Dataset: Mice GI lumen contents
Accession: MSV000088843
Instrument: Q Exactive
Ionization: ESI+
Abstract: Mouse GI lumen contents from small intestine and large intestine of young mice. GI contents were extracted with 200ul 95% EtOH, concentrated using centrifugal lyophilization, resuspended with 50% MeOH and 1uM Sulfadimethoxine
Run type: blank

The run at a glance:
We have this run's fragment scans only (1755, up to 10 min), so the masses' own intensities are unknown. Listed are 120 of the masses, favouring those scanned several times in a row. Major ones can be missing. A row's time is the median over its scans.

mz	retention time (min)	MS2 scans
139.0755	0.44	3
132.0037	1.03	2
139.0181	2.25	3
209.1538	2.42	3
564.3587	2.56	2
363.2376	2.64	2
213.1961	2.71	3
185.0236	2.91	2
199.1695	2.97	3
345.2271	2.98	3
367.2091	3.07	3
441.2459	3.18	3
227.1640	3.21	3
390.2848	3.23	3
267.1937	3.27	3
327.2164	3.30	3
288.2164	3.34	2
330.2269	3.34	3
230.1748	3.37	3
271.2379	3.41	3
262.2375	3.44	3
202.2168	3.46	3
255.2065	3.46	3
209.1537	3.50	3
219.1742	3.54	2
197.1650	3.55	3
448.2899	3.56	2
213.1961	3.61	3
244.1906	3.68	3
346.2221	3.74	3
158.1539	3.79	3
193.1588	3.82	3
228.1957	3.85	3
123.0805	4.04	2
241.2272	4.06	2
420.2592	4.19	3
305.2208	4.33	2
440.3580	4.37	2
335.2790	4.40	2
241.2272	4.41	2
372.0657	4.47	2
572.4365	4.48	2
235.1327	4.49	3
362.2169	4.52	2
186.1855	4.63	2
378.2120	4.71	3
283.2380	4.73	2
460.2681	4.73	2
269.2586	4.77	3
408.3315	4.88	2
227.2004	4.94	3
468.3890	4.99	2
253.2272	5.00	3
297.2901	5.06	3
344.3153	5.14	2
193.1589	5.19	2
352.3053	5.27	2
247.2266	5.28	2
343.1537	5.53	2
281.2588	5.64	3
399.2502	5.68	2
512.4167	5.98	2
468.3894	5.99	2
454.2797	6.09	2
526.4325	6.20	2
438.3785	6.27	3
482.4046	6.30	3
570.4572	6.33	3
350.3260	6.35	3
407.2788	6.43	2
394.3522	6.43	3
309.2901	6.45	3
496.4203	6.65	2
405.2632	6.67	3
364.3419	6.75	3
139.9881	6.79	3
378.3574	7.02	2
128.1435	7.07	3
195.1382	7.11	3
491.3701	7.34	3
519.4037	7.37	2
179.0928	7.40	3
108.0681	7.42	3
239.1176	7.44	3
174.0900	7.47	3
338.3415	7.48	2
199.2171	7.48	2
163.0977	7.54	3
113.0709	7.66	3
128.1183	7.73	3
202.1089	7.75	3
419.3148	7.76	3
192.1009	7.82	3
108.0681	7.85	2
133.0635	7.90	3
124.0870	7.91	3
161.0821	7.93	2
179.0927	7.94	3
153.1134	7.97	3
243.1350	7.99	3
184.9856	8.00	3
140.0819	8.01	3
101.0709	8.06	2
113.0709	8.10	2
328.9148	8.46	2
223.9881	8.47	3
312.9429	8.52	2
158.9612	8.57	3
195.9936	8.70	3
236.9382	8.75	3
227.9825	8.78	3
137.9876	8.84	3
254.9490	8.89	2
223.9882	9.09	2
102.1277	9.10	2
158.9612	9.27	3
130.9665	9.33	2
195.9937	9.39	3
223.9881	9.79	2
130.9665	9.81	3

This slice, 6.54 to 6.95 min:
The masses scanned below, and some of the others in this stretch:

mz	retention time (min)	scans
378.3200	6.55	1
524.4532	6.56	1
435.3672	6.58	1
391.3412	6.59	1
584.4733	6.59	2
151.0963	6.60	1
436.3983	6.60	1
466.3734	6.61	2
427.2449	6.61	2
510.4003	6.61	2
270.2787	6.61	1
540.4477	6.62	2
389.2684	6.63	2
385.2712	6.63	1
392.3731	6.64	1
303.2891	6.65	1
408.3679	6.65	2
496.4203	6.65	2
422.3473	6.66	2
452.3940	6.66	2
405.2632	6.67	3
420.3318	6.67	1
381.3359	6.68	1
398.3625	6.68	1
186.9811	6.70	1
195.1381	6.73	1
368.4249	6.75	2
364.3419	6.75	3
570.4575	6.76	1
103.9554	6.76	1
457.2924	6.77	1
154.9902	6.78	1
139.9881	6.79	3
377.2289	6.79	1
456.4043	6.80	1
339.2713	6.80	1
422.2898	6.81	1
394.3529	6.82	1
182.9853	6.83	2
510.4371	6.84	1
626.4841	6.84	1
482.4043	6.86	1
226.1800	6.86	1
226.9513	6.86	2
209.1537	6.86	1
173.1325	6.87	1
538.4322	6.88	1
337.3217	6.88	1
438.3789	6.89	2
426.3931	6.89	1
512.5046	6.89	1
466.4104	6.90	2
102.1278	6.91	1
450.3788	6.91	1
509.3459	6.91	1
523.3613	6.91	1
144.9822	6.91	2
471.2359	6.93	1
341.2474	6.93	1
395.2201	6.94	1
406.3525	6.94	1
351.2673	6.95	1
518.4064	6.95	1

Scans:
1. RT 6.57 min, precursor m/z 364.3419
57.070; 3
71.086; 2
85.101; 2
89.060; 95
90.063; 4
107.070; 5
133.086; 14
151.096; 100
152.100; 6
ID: Tentatively 2-[2-(2-tetradecoxyethoxy)ethoxy]ethanol, CCCCCCCCCCCCCCOCCOCCOCCO or a related isomer (C20H42O4, [M+NH4]+).
Assigned peaks:
m/z 151.096 C6H15O4+
m/z 107.070 C4H11O3+

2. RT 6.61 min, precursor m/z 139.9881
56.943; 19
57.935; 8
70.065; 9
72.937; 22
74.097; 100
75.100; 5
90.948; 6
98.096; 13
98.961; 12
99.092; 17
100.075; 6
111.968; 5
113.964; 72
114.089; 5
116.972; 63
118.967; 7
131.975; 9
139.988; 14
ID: Reads as inorganic or metal-containing ion. This scan alone may not settle the call.

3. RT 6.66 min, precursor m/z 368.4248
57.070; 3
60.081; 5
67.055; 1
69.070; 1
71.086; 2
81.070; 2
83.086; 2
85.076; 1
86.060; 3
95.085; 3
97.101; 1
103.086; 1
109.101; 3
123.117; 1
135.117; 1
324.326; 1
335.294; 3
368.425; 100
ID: Ion formula probably C25H54N+.

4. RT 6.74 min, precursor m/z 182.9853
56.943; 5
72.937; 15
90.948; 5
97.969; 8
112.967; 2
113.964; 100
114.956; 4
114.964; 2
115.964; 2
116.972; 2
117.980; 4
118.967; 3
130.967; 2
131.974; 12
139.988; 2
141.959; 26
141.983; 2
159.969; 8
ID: Reads as inorganic or metal-containing ion.

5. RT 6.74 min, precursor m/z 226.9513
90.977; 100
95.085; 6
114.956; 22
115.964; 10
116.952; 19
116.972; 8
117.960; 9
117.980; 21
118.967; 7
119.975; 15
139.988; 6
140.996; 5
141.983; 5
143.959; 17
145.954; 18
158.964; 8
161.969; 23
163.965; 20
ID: Reads as salt cluster ion.

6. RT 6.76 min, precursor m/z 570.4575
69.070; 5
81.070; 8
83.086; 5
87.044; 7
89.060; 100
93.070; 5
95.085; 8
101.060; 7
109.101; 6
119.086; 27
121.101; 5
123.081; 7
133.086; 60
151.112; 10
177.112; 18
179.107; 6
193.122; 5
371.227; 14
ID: Ion formula probably C29H64NO9+.
Assigned peaks:
m/z 371.227 C16H35O9+ (C13H29N lost)
m/z 193.122 C12H17O2+
m/z 179.107 C11H15O2+
m/z 177.112 C8H17O4+
m/z 151.112 C10H15O+
m/z 133.086 C6H13O3+
m/z 123.081 C8H11O+
m/z 119.086 C9H11+
m/z 109.101 C8H13+
m/z 101.060 C5H9O2+
m/z 95.085 C7H11+
m/z 93.070 C7H9+
m/z 89.060 C4H9O2+
m/z 87.044 C4H7O2+
m/z 83.086 C6H11+
m/z 81.070 C6H9+
m/z 69.070 C5H9+

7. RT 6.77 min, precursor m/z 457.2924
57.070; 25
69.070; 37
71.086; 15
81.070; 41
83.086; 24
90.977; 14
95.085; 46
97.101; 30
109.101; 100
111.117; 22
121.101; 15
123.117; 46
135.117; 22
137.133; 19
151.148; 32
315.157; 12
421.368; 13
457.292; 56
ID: Ion formula probably C26H42NaO5+. Another ion of the same compound would help confirm this.
Assigned peaks:
m/z 457.292 precursor
m/z 315.157 C17H24NaO4+ (C9H18O lost)
m/z 151.148 C11H19+
m/z 137.133 C10H17+
m/z 135.117 C10H15+
m/z 111.117 C8H15+
m/z 109.101 C8H13+
m/z 97.101 C7H13+
m/z 95.085 C7H11+
m/z 83.086 C6H11+
m/z 81.070 C6H9+
m/z 71.086 C5H11+
m/z 69.070 C5H9+
m/z 57.070 C4H9+

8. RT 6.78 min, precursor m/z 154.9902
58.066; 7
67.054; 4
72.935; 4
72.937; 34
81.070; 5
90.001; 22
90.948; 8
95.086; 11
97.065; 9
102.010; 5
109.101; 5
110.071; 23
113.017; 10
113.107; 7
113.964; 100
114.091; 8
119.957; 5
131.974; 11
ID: Probably not a sample metabolite as such: iron adduct ion, FeC4H7N2O+.

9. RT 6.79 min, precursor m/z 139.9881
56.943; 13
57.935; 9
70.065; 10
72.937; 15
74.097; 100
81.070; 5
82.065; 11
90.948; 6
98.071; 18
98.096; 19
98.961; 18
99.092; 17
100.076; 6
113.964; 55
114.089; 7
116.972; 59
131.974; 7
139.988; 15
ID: Reads as inorganic or metal-containing ion. This scan alone may not settle the call.

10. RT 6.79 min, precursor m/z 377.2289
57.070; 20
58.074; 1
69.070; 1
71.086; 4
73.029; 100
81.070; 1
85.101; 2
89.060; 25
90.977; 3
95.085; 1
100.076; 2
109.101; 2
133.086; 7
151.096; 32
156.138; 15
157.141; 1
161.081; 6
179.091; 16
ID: Low-mass fragments fit 156.138 C9H18NO+, 151.096 C6H15O4+, 133.086 C6H13O3+, 89.060 C4H9O2+, 73.029 C3H5O2+, 57.070 C4H9+. Often a marker: 89.060 (polyethylene glycol unit); isomers are possible. Candidate ion formulas, none certain: C17H33N2O7+ 0.11. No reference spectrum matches.

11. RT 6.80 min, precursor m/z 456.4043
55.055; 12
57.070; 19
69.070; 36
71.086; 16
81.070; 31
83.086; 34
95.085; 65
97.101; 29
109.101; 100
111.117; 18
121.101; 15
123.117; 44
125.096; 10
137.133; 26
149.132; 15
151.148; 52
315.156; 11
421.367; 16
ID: Composition C27H54NO4+; not identified further.
Assigned peaks:
m/z 421.367 C27H49O3+ (H2O + NH3 lost)
m/z 151.148 C11H19+
m/z 149.132 C11H17+
m/z 137.133 C10H17+
m/z 125.096 C8H13O+
m/z 111.117 C8H15+
m/z 109.101 C8H13+
m/z 97.101 C7H13+
m/z 95.085 C7H11+
m/z 83.086 C6H11+
m/z 81.070 C6H9+
m/z 71.086 C5H11+
m/z 69.070 C5H9+
m/z 57.070 C4H9+
m/z 55.055 C4H7+

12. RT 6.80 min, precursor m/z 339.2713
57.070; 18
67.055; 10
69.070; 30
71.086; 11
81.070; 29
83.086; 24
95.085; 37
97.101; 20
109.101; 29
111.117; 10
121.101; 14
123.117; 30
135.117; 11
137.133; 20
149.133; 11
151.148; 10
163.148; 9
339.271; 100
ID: Precursor ion composition C21H39OS+; no structure assigned.
Assigned peaks:
m/z 339.271 precursor
m/z 163.148 C12H19+ (C9H20OS lost)
m/z 151.148 C11H19+ (C10H20OS lost)
m/z 149.133 C11H17+ (C10H22OS lost)
m/z 137.133 C10H17+
m/z 135.117 C10H15+
m/z 111.117 C8H15+
m/z 109.101 C8H13+
m/z 97.101 C7H13+
m/z 95.085 C7H11+
m/z 83.086 C6H11+
m/z 81.070 C6H9+
m/z 71.086 C5H11+
m/z 69.070 C5H9+
m/z 67.055 C5H7+
m/z 57.070 C4H9+

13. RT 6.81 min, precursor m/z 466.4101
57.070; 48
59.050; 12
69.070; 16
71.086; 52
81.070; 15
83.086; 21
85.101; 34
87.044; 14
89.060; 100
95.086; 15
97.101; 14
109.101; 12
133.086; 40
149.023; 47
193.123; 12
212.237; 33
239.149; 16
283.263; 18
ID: Composition C25H56NO6+; not identified further.
Assigned peaks:
m/z 239.149 C10H23O6+
m/z 212.237 C14H30N+
m/z 193.123 C12H17O2+
m/z 109.101 C8H13+
m/z 97.101 C7H13+
m/z 95.086 C7H11+
m/z 87.044 C4H7O2+
m/z 85.101 C6H13+
m/z 83.086 C6H11+
m/z 81.070 C6H9+
m/z 71.086 C5H11+
m/z 69.070 C5H9+
m/z 59.050 C3H7O+
m/z 57.070 C4H9+

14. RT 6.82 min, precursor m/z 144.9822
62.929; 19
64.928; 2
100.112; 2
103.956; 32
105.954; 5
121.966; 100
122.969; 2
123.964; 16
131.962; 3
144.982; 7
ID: Reads as inorganic or metal-containing ion.

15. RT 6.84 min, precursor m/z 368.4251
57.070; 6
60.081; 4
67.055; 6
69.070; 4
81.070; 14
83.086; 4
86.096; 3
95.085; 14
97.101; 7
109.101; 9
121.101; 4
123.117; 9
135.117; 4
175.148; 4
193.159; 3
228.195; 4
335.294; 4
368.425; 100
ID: Ion formula probably C25H54N+. This scan alone may not settle the call.

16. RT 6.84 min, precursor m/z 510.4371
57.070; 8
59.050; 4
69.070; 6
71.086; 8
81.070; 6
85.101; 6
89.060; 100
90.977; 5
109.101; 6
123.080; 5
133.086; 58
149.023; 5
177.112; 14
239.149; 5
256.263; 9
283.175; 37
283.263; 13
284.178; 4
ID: Ion formula probably C27H60NO7+.
Ranked candidates for C27H56O7 [M+NH4]+:
CCCCCCCCCCCCCCCOCCOCCOCCOCCOCCOCCO (50%)
none of these (50%)
Assigned peaks:
m/z 283.175 C12H27O7+
m/z 256.263 C16H34NO+
m/z 239.149 C10H23O6+
m/z 123.080 C8H11O+
m/z 109.101 C8H13+
m/z 85.101 C6H13+
m/z 81.070 C6H9+
m/z 71.086 C5H11+
m/z 69.070 C5H9+
m/z 59.050 C3H7O+
m/z 57.070 C4H9+

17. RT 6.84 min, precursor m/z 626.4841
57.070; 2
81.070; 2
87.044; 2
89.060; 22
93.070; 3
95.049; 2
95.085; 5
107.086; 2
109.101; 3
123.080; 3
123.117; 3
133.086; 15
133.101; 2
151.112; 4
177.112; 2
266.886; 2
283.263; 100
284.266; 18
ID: [M+NH4]+ of C32H64O10; probably CCCCCCCCCCCCCCCC(=O)OCCOCCOCCOCCOCCOCCOCCOCCO or a near isomer.
Assigned peaks:
m/z 283.263 C18H35O2+
m/z 151.112 C10H15O+
m/z 133.086 C6H13O3+
m/z 95.085 C7H11+
m/z 89.060 C4H9O2+

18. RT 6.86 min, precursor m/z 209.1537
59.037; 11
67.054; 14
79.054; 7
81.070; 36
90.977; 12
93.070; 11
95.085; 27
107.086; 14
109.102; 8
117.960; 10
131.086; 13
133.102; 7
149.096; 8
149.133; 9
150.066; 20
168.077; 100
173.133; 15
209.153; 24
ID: Composition C13H21O2+; not identified further.

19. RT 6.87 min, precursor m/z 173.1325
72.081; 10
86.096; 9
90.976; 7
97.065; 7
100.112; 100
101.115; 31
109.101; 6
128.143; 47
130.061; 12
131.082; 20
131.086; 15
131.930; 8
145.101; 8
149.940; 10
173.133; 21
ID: Ion formula probably C13H17+. May be an in-source fragment. Some main peaks are unassigned, so the spectrum may be mixed.

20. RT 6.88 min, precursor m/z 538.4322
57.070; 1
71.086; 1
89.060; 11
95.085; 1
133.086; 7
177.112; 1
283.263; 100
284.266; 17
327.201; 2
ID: [M+NH4]+ of C28H56O8; probably CCCCCCCCCCCCCCCC(=O)OCCOCCOCCOCCOCCOCCO or a near isomer.
Assigned peaks:
m/z 283.263 C18H35O2+

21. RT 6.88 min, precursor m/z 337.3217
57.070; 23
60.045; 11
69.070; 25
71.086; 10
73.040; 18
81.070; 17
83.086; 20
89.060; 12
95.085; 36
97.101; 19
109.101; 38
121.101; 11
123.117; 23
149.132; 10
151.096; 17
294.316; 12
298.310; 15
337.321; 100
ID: Mass differences fit HNCO to 294.316. Low-mass fragments fit 149.132 C11H17+, 109.101 C8H13+, 97.101 C7H13+, 95.085 C7H11+, 89.060 C4H9O2+, 83.086 C6H11+, 81.070 C6H9+, 73.040 C2H5N2O+, 71.086 C5H11+, 69.070 C5H9+, 60.045 C2H6NO+, 57.070 C4H9+. Often a marker: 89.060 (polyethylene glycol unit); isomers are possible. Formula: undetermined. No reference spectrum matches.

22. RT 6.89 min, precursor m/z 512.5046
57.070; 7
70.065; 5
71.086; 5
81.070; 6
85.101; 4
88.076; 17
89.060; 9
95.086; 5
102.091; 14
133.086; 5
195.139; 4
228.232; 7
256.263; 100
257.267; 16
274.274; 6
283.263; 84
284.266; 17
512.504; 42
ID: Low-mass fragments fit 102.091 C5H12NO+, 95.086 C7H11+, 89.060 C4H9O2+, 88.076 C4H10NO+, 81.070 C6H9+, 71.086 C5H11+, 70.065 C4H8N+, 57.070 C4H9+. Candidate ion formulas, none certain: C32H66NO3+ 0.47. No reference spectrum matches.

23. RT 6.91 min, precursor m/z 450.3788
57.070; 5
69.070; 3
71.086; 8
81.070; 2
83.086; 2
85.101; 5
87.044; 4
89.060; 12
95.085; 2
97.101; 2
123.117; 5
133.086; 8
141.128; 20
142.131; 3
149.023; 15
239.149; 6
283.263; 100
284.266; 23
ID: Composition C24H52NO6+; not identified further. Some main peaks are unassigned, so the spectrum may be mixed.

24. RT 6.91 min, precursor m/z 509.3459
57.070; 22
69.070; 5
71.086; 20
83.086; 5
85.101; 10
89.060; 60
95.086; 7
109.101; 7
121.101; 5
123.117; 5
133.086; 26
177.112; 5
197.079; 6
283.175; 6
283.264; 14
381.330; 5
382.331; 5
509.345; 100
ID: Low-mass fragments fit 133.086 C6H13O3+, 109.101 C8H13+, 95.086 C7H11+, 89.060 C4H9O2+, 85.101 C6H13+, 83.086 C6H11+, 71.086 C5H11+, 69.070 C5H9+, 57.070 C4H9+. Often a marker: 133.086 (polyethylene glycol unit), 89.060 (polyethylene glycol unit); isomers are possible. Candidate ion formulas, none certain: C29H49O7+ 0.43. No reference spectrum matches.

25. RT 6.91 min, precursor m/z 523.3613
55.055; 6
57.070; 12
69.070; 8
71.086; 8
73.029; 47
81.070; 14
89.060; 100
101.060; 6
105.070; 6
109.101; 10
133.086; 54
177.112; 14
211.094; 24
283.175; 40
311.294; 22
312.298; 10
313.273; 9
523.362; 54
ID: Ion formula probably C28H52NaO7+.
Assigned peaks:
m/z 523.362 precursor
m/z 313.273 C19H37O3+
m/z 311.294 C20H39O2+
m/z 283.175 C12H27O7+
m/z 211.094 C9H16NaO4+
m/z 109.101 C8H13+
m/z 105.070 C8H9+
m/z 101.060 C5H9O2+
m/z 81.070 C6H9+
m/z 73.029 C3H5O2+
m/z 71.086 C5H11+
m/z 69.070 C5H9+
m/z 57.070 C4H9+
m/z 55.055 C4H7+

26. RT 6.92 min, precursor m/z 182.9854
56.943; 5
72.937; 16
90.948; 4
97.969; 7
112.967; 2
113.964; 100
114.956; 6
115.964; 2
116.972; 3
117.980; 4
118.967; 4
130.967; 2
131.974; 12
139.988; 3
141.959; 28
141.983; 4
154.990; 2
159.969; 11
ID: Reads as inorganic or metal-containing ion.

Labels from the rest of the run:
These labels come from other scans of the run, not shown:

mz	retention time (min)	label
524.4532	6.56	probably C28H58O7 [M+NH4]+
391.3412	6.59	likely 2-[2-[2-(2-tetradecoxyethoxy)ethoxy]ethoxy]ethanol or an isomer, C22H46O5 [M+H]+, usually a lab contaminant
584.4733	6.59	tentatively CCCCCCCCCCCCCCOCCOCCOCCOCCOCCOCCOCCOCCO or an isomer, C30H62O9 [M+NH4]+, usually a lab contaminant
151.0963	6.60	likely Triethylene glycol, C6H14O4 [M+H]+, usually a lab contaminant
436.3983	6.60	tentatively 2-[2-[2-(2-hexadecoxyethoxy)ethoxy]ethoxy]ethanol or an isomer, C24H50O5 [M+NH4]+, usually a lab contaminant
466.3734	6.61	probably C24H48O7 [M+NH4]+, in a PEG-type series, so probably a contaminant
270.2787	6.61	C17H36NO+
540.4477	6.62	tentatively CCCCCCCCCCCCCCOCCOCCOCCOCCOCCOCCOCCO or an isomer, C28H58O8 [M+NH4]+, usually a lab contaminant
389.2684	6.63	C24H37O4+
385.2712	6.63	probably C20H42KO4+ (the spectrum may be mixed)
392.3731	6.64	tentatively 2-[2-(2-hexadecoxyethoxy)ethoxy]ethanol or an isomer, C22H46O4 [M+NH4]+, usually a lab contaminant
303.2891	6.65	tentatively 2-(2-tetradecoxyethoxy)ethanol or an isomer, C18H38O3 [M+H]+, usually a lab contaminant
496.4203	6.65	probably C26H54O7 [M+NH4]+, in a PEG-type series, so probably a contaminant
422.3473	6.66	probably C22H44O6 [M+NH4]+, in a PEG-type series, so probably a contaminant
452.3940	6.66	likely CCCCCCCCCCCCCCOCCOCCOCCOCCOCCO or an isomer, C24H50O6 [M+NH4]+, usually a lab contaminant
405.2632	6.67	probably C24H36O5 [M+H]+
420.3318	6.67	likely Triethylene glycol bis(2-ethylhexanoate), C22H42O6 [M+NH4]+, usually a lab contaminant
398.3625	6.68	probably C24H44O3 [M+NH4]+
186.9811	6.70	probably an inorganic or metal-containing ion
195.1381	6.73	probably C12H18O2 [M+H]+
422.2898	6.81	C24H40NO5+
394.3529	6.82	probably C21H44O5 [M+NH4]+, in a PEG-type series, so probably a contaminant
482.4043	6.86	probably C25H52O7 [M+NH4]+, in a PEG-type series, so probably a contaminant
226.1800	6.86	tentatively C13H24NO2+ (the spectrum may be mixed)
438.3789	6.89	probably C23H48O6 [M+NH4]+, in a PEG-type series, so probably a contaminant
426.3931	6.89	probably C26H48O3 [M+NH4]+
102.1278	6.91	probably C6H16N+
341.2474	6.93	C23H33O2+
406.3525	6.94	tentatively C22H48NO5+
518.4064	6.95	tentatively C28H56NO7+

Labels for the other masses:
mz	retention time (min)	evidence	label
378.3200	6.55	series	likely an ethoxylated polymer, one of a series with steps of C2H4O
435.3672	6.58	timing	probably [M+H]+ of the molecule that gives 452.3940 (likely CCCCCCCCCCCCCCOCCOCCOCCOCCOCCO or an isomer), usually a lab contaminant
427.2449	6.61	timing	probably [M+Na]+ of the molecule that gives 405.2632 (C24H36O5)
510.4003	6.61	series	likely an ethoxylated polymer, one of a series with steps of C2H4O
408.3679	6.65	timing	probably [M+NH4]+ of the molecule that gives 391.3412 (C22H46O5), usually a lab contaminant
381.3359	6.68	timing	probably [M+H]+ of the molecule that gives 398.3625 (C24H44O3)
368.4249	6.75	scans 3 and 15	tentatively C25H54N+
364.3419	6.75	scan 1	tentatively 2-[2-(2-tetradecoxyethoxy)ethoxy]ethanol or an isomer, C20H42O4 [M+NH4]+, usually a lab contaminant
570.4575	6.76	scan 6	tentatively C29H64NO9+, in a PEG-type series, so probably a contaminant
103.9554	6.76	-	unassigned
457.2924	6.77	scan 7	tentatively C26H42NaO5+
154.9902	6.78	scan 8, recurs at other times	probably an iron adduct ion (perhaps background, or a peak's tail)
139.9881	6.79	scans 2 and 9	probably an inorganic or metal-containing ion
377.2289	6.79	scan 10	unassigned
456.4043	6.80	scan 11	C27H54NO4+
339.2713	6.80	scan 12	C21H39OS+
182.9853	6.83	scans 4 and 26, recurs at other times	probably an inorganic or metal-containing ion (perhaps background, or a peak's tail)
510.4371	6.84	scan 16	tentatively C27H60NO7+
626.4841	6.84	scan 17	likely CCCCCCCCCCCCCCCC(=O)OCCOCCOCCOCCOCCOCCOCCOCCO or an isomer, C32H64O10 [M+NH4]+, usually a lab contaminant
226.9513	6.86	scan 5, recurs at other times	probably a salt cluster ion (perhaps background, or a peak's tail)
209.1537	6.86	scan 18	probably C13H21O2+
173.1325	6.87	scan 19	tentatively C13H17+ (the spectrum may be mixed)
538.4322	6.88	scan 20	likely CCCCCCCCCCCCCCCC(=O)OCCOCCOCCOCCOCCOCCO or an isomer, C28H56O8 [M+NH4]+, usually a lab contaminant
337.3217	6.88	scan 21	unassigned
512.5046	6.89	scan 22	unassigned
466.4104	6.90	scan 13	C25H56NO6+
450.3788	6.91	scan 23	probably C24H52NO6+ (the spectrum may be mixed)
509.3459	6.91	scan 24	unassigned
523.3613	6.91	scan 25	tentatively C28H52NaO7+
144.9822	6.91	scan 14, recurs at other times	probably an inorganic or metal-containing ion (perhaps background, or a peak's tail)
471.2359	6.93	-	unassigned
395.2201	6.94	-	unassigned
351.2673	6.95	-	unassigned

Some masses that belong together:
- At 6.59 min, 2 masses probably come from one molecule, likely 2-[2-[2-(2-tetradecoxyethoxy)ethoxy]ethoxy]ethanol or an isomer (C22H46O5), usually a lab contaminant: 391.3412 [M+H]+ and 408.3679 [M+NH4]+.
- At 6.66 min, 2 masses probably come from one molecule, likely CCCCCCCCCCCCCCOCCOCCOCCOCCOCCO or an isomer (C24H50O6), usually a lab contaminant: 452.3940 [M+NH4]+ and 435.3672 [M+H]+.
- At 6.67 min, 2 masses probably come from one molecule, C24H36O5: 405.2632 [M+H]+ and 427.2449 [M+Na]+.
- At 6.68 min, 2 masses probably come from one molecule, C24H44O3: 398.3625 [M+NH4]+ and 381.3359 [M+H]+.